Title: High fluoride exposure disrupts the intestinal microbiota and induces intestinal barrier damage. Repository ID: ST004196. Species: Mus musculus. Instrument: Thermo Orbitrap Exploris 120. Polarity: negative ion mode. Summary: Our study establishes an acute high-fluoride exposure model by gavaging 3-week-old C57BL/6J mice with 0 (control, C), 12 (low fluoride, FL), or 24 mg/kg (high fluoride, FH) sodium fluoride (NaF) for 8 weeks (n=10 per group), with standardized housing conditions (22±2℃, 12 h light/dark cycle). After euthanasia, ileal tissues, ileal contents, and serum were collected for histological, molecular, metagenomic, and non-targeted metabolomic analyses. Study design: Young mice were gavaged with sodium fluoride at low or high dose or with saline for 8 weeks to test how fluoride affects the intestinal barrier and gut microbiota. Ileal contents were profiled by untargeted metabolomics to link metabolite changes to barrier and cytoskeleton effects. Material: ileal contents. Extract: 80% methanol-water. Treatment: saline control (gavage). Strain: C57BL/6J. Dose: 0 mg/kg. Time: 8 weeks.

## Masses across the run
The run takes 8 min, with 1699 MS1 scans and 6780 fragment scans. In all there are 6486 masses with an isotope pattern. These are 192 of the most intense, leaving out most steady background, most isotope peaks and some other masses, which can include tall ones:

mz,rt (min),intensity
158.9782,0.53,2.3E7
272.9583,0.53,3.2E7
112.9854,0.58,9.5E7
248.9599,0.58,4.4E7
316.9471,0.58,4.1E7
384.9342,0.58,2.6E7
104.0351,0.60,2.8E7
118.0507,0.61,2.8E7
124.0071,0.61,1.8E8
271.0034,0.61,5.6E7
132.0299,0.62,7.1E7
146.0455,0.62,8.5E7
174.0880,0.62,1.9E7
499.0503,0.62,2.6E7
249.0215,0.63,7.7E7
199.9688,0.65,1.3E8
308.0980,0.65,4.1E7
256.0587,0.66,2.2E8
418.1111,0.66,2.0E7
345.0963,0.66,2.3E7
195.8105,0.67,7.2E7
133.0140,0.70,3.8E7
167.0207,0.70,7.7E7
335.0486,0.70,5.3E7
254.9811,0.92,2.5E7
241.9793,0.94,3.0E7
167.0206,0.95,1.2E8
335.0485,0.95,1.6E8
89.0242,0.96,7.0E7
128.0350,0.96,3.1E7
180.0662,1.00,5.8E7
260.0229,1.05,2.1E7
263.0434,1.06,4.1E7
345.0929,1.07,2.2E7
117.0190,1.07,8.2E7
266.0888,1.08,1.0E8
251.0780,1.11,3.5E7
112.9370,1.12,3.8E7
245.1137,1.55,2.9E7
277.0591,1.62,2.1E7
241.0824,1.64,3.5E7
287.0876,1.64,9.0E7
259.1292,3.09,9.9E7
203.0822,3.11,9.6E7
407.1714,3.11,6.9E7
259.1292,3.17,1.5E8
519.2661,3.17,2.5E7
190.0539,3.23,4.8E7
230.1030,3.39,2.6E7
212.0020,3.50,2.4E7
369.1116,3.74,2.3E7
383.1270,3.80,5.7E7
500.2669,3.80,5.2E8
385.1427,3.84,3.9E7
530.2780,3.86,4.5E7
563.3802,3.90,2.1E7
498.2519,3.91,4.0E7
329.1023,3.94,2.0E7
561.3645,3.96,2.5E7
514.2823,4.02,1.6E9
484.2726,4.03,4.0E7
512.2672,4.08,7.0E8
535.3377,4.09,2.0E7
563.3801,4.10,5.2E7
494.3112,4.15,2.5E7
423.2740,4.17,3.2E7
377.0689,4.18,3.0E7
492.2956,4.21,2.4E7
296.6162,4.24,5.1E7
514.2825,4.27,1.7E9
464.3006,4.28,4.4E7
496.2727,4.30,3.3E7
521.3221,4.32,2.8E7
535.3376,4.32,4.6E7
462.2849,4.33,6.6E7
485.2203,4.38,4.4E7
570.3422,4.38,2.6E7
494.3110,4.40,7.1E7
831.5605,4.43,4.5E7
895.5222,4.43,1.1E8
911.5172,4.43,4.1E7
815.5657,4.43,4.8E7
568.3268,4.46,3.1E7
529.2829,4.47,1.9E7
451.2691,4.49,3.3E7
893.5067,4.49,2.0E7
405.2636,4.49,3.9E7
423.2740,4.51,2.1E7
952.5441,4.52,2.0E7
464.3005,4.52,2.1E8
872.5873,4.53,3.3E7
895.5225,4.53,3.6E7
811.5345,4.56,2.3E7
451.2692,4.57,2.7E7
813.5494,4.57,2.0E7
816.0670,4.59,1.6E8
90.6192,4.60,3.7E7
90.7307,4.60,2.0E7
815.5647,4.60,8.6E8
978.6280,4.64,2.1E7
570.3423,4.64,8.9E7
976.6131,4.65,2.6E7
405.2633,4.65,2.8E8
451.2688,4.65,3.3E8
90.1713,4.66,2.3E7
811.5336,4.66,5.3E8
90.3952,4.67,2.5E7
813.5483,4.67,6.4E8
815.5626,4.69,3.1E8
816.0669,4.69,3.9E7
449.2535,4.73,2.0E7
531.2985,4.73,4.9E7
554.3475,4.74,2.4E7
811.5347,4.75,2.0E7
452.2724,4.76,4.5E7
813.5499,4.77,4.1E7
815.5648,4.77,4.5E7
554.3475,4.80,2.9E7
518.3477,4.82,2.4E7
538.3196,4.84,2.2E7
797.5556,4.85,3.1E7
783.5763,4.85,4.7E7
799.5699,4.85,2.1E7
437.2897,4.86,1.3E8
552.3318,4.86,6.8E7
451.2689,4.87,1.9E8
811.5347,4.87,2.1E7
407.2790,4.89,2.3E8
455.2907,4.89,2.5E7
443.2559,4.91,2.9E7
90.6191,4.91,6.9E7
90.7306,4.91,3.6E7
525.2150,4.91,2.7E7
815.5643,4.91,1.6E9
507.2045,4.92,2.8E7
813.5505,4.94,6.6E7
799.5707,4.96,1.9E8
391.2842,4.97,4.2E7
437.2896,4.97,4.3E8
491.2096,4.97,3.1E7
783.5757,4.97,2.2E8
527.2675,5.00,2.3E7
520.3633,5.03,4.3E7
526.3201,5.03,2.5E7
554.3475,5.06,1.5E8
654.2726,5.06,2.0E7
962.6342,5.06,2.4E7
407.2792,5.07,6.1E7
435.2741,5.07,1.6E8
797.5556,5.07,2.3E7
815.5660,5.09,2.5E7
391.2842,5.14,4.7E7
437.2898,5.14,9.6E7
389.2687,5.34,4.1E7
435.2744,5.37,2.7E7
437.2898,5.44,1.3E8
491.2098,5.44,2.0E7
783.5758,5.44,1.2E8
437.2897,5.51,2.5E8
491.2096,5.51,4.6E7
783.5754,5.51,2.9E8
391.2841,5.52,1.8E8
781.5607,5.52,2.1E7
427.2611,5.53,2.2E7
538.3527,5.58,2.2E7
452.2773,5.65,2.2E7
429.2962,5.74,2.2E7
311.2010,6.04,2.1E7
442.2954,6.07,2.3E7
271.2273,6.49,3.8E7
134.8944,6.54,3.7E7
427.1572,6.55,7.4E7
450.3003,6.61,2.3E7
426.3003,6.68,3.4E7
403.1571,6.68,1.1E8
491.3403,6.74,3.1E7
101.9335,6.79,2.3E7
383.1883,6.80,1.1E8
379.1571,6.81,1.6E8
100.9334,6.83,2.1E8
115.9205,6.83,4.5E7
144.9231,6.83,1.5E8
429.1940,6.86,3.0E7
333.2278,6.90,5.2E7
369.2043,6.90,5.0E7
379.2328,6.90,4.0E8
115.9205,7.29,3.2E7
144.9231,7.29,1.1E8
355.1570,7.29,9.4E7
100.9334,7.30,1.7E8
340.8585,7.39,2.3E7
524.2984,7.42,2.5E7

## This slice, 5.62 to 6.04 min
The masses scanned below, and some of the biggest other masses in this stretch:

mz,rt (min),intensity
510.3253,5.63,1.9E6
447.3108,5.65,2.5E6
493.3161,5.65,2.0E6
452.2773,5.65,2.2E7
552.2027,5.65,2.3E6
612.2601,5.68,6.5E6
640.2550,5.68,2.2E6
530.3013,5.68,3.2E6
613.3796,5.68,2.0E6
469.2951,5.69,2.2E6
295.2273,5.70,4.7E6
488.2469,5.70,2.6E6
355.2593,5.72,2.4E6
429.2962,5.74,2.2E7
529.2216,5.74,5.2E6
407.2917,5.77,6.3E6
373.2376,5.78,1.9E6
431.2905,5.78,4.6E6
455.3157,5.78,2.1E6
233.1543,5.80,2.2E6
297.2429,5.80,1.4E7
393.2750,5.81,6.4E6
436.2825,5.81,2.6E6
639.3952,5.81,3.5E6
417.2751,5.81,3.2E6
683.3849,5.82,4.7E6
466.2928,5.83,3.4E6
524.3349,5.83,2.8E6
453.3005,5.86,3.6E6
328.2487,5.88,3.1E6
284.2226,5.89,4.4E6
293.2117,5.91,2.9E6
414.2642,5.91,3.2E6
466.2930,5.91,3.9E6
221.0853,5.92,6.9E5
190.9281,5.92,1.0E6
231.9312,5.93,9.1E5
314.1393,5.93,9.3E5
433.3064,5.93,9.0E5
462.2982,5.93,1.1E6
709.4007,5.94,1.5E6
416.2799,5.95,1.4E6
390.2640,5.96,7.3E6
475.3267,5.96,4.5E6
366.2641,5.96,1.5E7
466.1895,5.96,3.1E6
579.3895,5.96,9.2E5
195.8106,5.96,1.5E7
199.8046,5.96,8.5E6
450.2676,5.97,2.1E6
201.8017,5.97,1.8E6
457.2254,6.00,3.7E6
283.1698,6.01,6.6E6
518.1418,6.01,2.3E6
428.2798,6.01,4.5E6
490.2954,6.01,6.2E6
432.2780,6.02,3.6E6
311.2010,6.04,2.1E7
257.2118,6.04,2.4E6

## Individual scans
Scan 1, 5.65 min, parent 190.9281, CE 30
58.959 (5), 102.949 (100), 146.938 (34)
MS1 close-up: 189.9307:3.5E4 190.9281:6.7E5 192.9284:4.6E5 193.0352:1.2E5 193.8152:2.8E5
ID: Reads as inorganic or metal-containing ion.

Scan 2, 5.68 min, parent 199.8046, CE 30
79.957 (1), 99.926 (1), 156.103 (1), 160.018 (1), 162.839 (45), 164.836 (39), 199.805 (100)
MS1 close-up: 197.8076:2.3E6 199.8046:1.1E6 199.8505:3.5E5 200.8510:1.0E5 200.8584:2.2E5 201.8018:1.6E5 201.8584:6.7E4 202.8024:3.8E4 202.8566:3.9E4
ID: Reads as inorganic or metal-containing ion. This scan alone may not settle the call.

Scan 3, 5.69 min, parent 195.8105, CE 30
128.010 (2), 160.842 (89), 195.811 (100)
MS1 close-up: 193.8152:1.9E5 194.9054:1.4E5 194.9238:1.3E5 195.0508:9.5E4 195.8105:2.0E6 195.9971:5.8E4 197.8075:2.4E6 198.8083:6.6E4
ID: Reads as inorganic or metal-containing ion. This scan alone may not settle the call.

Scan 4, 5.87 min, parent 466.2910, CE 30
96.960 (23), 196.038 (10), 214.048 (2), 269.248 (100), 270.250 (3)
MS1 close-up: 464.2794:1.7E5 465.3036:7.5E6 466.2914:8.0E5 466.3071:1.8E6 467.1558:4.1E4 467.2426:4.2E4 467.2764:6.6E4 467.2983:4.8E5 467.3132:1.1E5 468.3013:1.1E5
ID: No annotation. The spectrum may be mixed.

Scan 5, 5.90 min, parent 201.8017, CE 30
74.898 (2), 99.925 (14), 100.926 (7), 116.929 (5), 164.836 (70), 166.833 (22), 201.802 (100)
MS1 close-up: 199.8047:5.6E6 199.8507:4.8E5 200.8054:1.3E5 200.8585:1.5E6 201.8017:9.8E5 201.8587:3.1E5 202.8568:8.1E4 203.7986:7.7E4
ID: Reads as inorganic or metal-containing ion.

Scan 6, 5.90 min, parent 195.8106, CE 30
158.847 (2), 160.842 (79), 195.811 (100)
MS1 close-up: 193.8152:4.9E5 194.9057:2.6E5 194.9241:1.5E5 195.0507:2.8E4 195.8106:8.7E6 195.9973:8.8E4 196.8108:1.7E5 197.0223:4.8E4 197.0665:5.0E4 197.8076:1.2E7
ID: Reads as inorganic or metal-containing ion. This scan alone may not settle the call.

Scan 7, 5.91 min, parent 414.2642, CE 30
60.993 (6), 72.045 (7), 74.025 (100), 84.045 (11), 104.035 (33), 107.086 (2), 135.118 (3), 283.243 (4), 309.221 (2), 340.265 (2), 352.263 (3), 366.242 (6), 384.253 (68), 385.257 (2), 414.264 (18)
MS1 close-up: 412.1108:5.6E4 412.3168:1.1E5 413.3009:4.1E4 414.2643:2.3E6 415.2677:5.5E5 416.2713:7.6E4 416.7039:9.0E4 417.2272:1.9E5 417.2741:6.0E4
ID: Probably FA 22:6 amide of serine, C25H37NO4, as [M-H]-.
Annotated peaks:
60.993 = CHO3-
72.045 = C3H6NO-
74.025 = C2H4NO2-
84.045 = C4H6NO-
104.035 = C3H6NO3-
384.253 = C24H34NO3- loss of CH2O
414.264 = C25H36NO4- precursor

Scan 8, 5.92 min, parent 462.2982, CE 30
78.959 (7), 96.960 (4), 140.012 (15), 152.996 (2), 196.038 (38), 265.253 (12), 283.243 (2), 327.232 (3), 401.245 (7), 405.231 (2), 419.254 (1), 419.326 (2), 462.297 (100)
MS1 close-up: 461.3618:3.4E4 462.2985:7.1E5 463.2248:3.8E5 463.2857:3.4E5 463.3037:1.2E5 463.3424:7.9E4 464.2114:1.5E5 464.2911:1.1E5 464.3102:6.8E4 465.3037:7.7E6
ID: The ion is C23H45NO6P-. Class: Glycerophospholipids.
Annotated peaks:
78.959 = O3P-
140.012 = C2H7NO4P-
152.996 = C3H6O5P-
196.038 = C5H11NO5P-
265.253 = C18H33O-
283.243 = C21H31-
327.232 = C22H31O2-
401.245 = C21H38O5P- loss of C2H7NO
462.297 = C23H45NO6P- precursor

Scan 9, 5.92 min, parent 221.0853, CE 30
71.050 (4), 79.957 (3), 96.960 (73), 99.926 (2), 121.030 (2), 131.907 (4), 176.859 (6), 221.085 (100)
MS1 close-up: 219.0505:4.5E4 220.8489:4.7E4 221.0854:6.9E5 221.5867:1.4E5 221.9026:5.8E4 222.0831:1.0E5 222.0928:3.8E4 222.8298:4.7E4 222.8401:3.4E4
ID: Likely formula C9H18O4S ([M-H]-, ion C9H17O4S-). Class: Organic sulfuric acids and derivatives.
Annotated peaks:
71.050 = C4H7O-
96.960 = HO4S-
221.085 = C9H17O4S- precursor

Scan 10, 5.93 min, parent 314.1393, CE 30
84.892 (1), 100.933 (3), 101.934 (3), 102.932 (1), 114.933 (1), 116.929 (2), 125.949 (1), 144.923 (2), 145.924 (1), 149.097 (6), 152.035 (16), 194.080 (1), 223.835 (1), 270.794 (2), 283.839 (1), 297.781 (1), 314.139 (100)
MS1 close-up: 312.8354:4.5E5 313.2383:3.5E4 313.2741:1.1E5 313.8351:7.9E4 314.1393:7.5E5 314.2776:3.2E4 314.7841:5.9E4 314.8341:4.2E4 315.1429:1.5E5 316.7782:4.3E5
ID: Likely formula C18H21NO4 ([M-H]-, ion C18H20NO4-).
Annotated peaks:
149.097 = C10H13O-
152.035 = C7H6NO3-
314.139 = C18H20NO4- precursor
Candidates for C18H21NO4 [M-H]-, with the chance of each:
Cc1cc([N+](=O)[O-])cc(Cc2cc(C(C)(C)C)ccc2O)c1O (in silico), p=12%
something else, p=88%

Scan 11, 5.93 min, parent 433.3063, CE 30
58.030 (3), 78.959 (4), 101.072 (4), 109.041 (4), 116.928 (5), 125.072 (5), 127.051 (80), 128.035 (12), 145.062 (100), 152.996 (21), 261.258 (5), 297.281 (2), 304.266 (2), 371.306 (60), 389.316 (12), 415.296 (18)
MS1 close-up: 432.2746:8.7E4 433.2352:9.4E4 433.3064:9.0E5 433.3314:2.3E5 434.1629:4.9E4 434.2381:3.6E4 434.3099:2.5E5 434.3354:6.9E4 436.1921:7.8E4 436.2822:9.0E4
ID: Likely formula C25H42N2O4 ([M-H]-, ion C25H41N2O4-). Class: Carboxylic acids and derivatives.
Annotated peaks:
101.072 = C4H9N2O-
125.072 = C6H9N2O-
127.051 = C5H7N2O2-
128.035 = C5H6NO3-
145.062 = C5H9N2O3-
261.258 = C19H33-
371.306 = C24H39N2O- loss of CH2O3
389.316 = C24H41N2O2- loss of CO2
415.296 = C25H39N2O3- loss of H2O

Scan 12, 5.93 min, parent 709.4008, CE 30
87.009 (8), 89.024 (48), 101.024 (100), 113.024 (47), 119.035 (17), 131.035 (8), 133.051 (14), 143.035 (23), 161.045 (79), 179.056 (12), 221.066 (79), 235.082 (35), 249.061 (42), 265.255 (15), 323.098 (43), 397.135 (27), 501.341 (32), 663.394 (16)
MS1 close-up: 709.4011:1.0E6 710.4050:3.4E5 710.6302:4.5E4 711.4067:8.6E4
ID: The ion is C34H61O15-.
Annotated peaks:
87.009 = C3H3O3-
89.024 = C3H5O3-
101.024 = C4H5O3-
113.024 = C5H5O3-
119.035 = C4H7O4-
131.035 = C5H7O4-
133.051 = C5H9O4-
143.035 = C6H7O4-
161.045 = C6H9O5-
179.056 = C6H11O6-
221.066 = C8H13O7-
235.082 = C9H15O7-
249.061 = C9H13O8-
323.098 = C12H19O10-
397.135 = C15H25O12-
501.341 = C27H49O8-
663.394 = C33H59O13- loss of CH2O2

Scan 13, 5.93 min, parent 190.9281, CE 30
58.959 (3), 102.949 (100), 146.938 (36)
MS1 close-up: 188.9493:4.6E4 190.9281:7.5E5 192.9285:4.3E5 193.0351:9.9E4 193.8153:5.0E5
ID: Reads as inorganic or metal-containing ion.

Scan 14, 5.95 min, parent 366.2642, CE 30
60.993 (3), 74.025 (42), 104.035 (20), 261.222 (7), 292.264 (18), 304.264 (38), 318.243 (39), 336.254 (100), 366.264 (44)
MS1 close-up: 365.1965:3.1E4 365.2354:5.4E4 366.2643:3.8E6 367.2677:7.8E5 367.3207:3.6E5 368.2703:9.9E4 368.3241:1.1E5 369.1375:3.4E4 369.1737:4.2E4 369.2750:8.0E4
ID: A weak lead: FA 18:2 amide of serine, C21H37NO4, [M-H]-.
Annotated peaks:
74.025 = C2H4NO2-
104.035 = C3H6NO3-
261.222 = C18H29O-
292.264 = C19H34NO- loss of C2H2O3
304.264 = C20H34NO- loss of CH2O3
318.243 = C20H32NO2- loss of CH4O2
336.254 = C20H34NO3- loss of CH2O
366.264 = C21H36NO4- precursor

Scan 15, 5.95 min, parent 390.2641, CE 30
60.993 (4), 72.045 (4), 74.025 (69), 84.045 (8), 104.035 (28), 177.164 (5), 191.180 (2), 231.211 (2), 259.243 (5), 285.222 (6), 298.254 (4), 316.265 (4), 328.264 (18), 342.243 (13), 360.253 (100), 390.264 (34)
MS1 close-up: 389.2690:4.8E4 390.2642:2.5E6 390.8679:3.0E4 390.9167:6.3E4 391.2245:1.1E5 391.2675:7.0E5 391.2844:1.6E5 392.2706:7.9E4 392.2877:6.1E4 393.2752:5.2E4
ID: A weak lead: FA 20:4 amide of serine, C23H37NO4, [M-H]-.
Annotated peaks:
72.045 = C3H6NO-
74.025 = C2H4NO2-
84.045 = C4H6NO-
104.035 = C3H6NO3-
177.164 = C13H21-
259.243 = C19H31-
285.222 = C20H29O-
298.254 = C21H32N- loss of C2H4O4
316.265 = C21H34NO- loss of C2H2O3
328.264 = C22H34NO- loss of CH2O3
342.243 = C22H32NO2- loss of CH4O2
360.253 = C22H34NO3- loss of CH2O
390.264 = C23H36NO4- precursor

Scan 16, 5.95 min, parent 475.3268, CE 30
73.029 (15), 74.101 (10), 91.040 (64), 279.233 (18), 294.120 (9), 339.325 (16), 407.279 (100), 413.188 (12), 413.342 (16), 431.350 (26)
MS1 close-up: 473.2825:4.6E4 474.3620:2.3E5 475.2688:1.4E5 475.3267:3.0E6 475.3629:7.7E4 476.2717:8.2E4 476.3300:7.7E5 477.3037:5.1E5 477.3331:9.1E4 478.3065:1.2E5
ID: [M+HCOO]- of C24H46O6; a weak lead is Sorbitan stearate, CCCCCCCCCCCCCCCCCC(=O)OCC(O)C1OCC(O)C1O or something close to it. This scan alone may not settle the call.
Annotated peaks:
73.029 = C3H5O2-
91.040 = C3H7O3-
279.233 = C18H31O2-
407.279 = C24H39O5-
Candidates for C24H46O6 [M+HCOO]-, with the chance of each:
Sorbitan stearate, CCCCCCCCCCCCCCCCCC(=O)OCC(O)C1OCC(O)C1O, p=19%
CC(C)CCCCCCCCCCCCCCC(=O)OCC(O)C1OCC(O)C1O, p=3%
something else, p=78%

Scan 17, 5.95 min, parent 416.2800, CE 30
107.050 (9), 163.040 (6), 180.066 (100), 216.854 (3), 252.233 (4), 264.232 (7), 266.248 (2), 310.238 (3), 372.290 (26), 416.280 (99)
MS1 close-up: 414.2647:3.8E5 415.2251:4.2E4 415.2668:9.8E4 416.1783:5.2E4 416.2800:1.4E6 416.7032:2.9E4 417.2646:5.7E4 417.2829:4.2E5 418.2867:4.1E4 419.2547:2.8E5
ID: A weak lead: FA 16:1 amide of tyrosine, C25H39NO4, [M-H]-.
Annotated peaks:
107.050 = C7H7O-
163.040 = C9H7O3-
180.066 = C9H10NO3-
252.233 = C16H30NO-
264.232 = C17H30NO-
372.290 = C24H38NO2- loss of CO2
416.280 = C25H38NO4- precursor

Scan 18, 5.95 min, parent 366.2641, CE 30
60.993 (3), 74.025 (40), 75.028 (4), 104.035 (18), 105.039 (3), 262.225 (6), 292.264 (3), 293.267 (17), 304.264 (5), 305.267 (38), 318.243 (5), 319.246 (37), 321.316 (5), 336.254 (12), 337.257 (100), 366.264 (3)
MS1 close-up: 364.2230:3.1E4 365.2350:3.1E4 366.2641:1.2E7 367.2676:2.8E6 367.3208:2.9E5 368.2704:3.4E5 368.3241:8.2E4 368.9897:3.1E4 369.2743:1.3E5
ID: The ion is C21H36NO4-. Some main peaks are unassigned, so the spectrum may be mixed.

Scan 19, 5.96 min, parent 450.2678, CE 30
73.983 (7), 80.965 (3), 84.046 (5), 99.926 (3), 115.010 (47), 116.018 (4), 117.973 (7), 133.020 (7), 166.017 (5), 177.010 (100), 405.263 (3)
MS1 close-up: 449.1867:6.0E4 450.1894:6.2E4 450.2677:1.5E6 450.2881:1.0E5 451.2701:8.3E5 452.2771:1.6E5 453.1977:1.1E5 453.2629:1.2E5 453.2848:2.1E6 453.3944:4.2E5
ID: [M-H]- of C25H41NO4S, probably CC(=O)NC(CS(=O)CC=C(C)CCC=C(C)CCC=C(C)CCC=C(C)C)C(=O)O.
Annotated peaks:
84.046 = C4H6NO-
116.018 = C4H6NOS-
166.017 = C4H8NO4S-
Candidates for C25H41NO4S [M-H]-, with the chance of each:
CC(=O)NC(CS(=O)CC=C(C)CCC=C(C)CCC=C(C)CCC=C(C)C)C(=O)O, p=72%
something else, p=28%

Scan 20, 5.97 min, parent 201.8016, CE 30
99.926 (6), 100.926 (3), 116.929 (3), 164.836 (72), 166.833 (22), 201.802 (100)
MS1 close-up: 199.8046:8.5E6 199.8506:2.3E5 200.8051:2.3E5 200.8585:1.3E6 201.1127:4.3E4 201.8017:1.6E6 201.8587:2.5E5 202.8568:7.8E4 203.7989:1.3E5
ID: Reads as inorganic or metal-containing ion.

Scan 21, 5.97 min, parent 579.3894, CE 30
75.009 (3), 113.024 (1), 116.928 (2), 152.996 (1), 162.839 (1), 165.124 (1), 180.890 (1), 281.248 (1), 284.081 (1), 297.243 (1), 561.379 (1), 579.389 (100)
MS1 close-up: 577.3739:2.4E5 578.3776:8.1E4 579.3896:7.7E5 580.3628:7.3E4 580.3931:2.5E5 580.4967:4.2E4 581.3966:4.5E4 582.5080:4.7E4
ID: Likely formula C33H56O8 ([M-H]-, ion C33H55O8-). Class: Steroids and steroid derivatives.
Annotated peaks:
75.009 = C2H3O3-
113.024 = C5H5O3-
281.248 = C18H33O2-
297.243 = C18H33O3-
561.379 = C33H53O7- loss of H2O
579.389 = C33H55O8- precursor

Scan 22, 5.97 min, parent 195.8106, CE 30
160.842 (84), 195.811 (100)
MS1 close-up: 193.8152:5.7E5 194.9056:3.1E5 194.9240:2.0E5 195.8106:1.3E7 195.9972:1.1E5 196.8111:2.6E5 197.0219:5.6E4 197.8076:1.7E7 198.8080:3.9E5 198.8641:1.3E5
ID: Reads as inorganic or metal-containing ion. This scan alone may not settle the call.

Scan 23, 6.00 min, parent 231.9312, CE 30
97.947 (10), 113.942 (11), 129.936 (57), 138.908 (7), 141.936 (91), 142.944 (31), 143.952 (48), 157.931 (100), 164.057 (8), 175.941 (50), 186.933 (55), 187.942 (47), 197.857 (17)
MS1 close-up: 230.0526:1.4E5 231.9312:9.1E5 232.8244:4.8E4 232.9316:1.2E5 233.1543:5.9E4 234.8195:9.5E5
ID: Reads as inorganic or metal-containing ion.

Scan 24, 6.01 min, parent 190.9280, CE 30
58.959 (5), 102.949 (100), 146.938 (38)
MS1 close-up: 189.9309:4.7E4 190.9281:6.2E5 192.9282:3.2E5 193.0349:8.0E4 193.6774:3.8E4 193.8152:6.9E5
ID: Reads as inorganic or metal-containing ion.

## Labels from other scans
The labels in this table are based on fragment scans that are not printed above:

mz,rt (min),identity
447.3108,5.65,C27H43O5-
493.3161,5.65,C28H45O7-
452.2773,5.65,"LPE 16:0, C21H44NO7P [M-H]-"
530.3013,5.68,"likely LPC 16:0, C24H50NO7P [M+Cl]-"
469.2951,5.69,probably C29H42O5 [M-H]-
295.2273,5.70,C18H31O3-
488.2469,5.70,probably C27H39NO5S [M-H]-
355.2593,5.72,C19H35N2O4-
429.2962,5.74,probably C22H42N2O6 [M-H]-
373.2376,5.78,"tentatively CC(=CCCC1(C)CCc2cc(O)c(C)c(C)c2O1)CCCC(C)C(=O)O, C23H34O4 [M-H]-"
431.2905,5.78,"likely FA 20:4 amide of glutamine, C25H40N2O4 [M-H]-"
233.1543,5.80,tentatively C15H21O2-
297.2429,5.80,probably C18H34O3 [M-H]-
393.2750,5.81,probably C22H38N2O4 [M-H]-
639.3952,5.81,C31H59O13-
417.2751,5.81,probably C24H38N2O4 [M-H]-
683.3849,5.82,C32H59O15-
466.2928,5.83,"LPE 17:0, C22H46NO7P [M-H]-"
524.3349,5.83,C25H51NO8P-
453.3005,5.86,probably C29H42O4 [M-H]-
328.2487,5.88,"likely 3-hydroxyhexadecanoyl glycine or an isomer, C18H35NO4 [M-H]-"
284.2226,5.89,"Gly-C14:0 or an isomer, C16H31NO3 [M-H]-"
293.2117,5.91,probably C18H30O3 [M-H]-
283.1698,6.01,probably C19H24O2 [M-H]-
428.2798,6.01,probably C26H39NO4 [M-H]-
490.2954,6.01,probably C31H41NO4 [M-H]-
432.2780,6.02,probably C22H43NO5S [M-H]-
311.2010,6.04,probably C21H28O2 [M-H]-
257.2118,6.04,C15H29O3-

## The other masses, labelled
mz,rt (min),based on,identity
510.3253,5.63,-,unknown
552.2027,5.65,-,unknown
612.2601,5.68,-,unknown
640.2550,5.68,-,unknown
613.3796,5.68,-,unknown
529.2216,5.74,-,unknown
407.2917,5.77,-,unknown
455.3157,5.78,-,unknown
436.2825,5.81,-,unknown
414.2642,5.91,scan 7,"likely FA 22:6 amide of serine, C25H37NO4 [M-H]-"
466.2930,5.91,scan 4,unknown
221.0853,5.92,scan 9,probably C9H18O4S [M-H]-
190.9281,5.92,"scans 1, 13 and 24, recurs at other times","probably an inorganic or metal-containing ion (perhaps background, or a peak's tail)"
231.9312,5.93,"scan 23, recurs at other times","probably an inorganic or metal-containing ion (perhaps background, or a peak's tail)"
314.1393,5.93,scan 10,probably C18H21NO4 [M-H]-
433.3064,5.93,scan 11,probably C25H42N2O4 [M-H]-
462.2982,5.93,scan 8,C23H45NO6P-
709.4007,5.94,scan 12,C34H61O15-
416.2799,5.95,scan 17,"tentatively FA 16:1 amide of tyrosine, C25H39NO4 [M-H]-"
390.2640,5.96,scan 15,"tentatively FA 20:4 amide of serine, C23H37NO4 [M-H]-"
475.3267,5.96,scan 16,"tentatively Sorbitan stearate or an isomer, C24H46O6 [M+HCOO]-, usually a lab contaminant"
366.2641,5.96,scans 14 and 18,"tentatively FA 18:2 amide of serine, C21H37NO4 [M-H]-"
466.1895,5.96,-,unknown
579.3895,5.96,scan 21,probably C33H56O8 [M-H]-
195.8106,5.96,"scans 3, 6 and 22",probably an inorganic or metal-containing ion
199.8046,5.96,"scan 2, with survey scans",probably an isotope peak of 197.8076
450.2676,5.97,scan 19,"likely CC(=O)NC(CS(=O)CC=C(C)CCC=C(C)CCC=C(C)CCC=C(C)C)C(=O)O, C25H41NO4S [M-H]-"
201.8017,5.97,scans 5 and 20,probably an inorganic or metal-containing ion
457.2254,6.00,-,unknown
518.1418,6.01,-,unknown